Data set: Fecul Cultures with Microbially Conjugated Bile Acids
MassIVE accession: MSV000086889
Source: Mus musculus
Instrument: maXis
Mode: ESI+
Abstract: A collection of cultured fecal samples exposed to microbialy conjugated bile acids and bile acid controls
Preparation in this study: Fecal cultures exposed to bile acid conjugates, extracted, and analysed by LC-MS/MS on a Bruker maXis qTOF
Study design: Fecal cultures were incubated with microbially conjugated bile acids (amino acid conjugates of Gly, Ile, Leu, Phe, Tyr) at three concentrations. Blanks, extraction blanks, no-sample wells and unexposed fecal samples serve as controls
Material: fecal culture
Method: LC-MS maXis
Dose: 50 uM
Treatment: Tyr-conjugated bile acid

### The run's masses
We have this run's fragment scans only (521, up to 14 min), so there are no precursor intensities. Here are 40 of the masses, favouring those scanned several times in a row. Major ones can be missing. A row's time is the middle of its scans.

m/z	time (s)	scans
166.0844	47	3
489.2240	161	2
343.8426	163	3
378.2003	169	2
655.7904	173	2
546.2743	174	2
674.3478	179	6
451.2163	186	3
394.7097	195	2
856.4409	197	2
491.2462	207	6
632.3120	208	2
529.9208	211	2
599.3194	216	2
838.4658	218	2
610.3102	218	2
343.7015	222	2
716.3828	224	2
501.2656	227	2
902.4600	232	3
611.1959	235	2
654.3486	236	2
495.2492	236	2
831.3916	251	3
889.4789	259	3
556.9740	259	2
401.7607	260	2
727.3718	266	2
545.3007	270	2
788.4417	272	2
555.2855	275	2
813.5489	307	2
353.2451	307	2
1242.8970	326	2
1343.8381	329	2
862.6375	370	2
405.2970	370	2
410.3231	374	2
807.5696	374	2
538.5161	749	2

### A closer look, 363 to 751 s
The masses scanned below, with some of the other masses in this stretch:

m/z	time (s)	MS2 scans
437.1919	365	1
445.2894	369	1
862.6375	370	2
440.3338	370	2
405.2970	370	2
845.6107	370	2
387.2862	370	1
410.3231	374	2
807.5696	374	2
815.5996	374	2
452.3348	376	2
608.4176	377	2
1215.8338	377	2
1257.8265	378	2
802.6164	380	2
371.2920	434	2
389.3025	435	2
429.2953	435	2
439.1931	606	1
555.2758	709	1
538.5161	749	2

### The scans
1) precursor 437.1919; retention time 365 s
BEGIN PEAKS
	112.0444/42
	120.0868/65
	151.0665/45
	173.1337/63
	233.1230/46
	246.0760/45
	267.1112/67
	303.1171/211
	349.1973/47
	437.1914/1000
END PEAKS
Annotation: Tentative composition C24H30NaO6+. This scan alone may not settle the call.

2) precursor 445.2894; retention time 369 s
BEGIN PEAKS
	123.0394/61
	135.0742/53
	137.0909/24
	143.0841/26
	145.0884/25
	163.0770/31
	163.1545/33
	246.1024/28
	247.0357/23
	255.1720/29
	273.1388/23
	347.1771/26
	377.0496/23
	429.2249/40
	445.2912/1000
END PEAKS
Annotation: The ion is C25H42NaO5+. Another ion of the same compound would help confirm this.

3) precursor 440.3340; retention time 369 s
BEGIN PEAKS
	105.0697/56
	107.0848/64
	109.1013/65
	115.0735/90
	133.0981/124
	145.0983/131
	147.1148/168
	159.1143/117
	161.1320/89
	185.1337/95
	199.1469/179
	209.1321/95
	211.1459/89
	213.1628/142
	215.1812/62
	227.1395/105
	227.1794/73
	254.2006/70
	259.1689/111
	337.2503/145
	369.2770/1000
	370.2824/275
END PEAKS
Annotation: Likely Cholic Acid, Methyl Ester, COC(=O)CCC(C)C1CCC2C3C(O)CC4CC(O)CCC4(C)C3CC(O)C12C or a close isomer (C25H42O5, [M+NH4]+). Confidence 0.84.
Chance of each structure for C25H42O5 [M+NH4]+:
- 0.09 Cholic Acid, Methyl Ester, COC(=O)CCC(C)C1CCC2C3C(O)CC4CC(O)CCC4(C)C3CC(O)C12C
- 0.06 COC(=O)CCC(C)C1CC(O)C2C3C(O)CC4CC(O)CCC4(C)C3CCC12C
- 0.85 none of these
Assigned peaks:
- 369.2770 C25H37O2+
- 337.2503 C24H33O+
- 227.1794 C17H23+
- 227.1395 C16H19O+
- 213.1628 C16H21+
- 211.1459 C16H19+
- 209.1321 C16H17+
- 199.1469 C15H19+
- 161.1320 C12H17+
- 159.1143 C12H15+
- 147.1148 C11H15+
- 145.0983 C11H13+
- 115.0735 C6H11O2+
- 109.1013 C8H13+
- 107.0848 C8H11+
- 105.0697 C8H9+

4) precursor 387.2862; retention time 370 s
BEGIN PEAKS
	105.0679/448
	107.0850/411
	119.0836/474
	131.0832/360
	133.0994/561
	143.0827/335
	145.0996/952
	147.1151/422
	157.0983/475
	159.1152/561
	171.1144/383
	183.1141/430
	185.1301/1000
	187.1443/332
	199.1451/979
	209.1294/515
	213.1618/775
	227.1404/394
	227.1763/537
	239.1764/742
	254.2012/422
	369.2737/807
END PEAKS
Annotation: Elutes with scan 3, and together they fit one molecule, C25H42O5, as [M+NH4]+ there and [M+H-2H2O]+ here. So this ion is probably C25H39O3+.
Assigned peaks:
- 369.2737 C25H37O2+
- 239.1764 C18H23+
- 227.1763 C17H23+
- 227.1404 C16H19O+
- 213.1618 C16H21+
- 209.1294 C16H17+
- 199.1451 C15H19+
- 185.1301 C14H17+
- 183.1141 C14H15+
- 171.1144 C13H15+
- 159.1152 C12H15+
- 157.0983 C12H13+
- 147.1151 C11H15+
- 145.0996 C11H13+
- 143.0827 C11H11+
- 133.0994 C10H13+
- 131.0832 C10H11+
- 119.0836 C9H11+
- 107.0850 C8H11+
- 105.0679 C8H9+

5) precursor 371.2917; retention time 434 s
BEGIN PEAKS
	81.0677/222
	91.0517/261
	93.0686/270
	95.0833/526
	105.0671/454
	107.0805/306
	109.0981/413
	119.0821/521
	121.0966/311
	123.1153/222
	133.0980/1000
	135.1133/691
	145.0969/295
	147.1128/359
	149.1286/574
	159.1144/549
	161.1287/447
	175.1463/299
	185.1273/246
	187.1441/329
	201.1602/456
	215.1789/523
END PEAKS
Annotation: The ion is C25H39O2+. This scan alone may not settle the call. Some main peaks are unassigned, so the spectrum may be mixed.

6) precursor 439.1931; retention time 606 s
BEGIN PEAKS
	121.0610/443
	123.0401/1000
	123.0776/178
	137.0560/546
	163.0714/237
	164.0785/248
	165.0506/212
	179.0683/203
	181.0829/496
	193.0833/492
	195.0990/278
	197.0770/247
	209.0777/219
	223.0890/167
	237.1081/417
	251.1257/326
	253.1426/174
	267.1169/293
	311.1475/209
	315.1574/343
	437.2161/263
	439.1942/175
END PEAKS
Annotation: No confident match or formula.

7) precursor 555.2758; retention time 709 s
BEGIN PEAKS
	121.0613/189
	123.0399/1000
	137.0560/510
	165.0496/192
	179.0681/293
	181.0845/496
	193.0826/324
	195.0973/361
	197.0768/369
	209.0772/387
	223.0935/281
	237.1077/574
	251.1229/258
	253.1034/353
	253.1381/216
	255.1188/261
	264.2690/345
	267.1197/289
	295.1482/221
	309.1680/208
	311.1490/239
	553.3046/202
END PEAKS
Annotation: Ranked ion formulas (unconfirmed): C26H44NaO11+ 0.09.

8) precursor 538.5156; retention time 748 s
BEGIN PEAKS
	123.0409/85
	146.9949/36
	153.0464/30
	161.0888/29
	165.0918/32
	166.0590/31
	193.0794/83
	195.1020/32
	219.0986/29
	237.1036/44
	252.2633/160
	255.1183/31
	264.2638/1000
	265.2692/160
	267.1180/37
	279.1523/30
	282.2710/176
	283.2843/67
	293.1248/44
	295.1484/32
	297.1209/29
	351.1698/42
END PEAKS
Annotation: Probably Cer 34:1;O2, C34H67NO3, as [M+H]+. This scan alone may not settle the call. Confidence 0.83.
Assigned peaks:
- 264.2638 C18H34N+

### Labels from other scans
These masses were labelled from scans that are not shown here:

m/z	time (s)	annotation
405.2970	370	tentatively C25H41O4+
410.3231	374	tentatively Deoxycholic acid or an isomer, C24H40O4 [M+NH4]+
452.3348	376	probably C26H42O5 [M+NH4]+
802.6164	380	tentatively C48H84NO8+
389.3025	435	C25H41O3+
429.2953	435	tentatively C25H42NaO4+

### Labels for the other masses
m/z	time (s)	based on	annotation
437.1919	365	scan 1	tentatively C24H30NaO6+
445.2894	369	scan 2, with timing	probably [M+Na]+ of the molecule that gives 440.3338 (likely Cholic Acid, Methyl Ester or an isomer)
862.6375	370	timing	probably [2M+NH4]+ of the molecule that gives 440.3338 (likely Cholic Acid, Methyl Ester or an isomer)
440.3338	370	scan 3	likely Cholic Acid, Methyl Ester or an isomer, C25H42O5 [M+NH4]+
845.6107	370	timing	probably [2M+H]+ of the molecule that gives 440.3338 (likely Cholic Acid, Methyl Ester or an isomer)
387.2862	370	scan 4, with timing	probably [M+H-2H2O]+ of the molecule that gives 440.3338 (likely Cholic Acid, Methyl Ester or an isomer)
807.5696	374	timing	probably [2M+Na]+ of the molecule that gives 410.3231 (tentatively Deoxycholic acid or an isomer)
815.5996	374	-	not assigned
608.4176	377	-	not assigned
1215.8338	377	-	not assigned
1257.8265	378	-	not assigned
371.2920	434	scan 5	probably C25H39O2+ (the spectrum may be mixed)
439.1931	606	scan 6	not assigned
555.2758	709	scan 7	not assigned
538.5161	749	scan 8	likely Cer 34:1;O2, C34H67NO3 [M+H]+

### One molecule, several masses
- At 370 s, 5 masses probably come from one molecule, likely Cholic Acid, Methyl Ester or an isomer (C25H42O5): 440.3338 [M+NH4]+, 445.2894 [M+Na]+, 387.2862 [M+H-2H2O]+, 845.6107 [2M+H]+ and 862.6375 [2M+NH4]+.
- At 374 s, 2 masses probably come from one molecule, tentatively Deoxycholic acid or an isomer (C24H40O4): 410.3231 [M+NH4]+ and 807.5696 [2M+Na]+.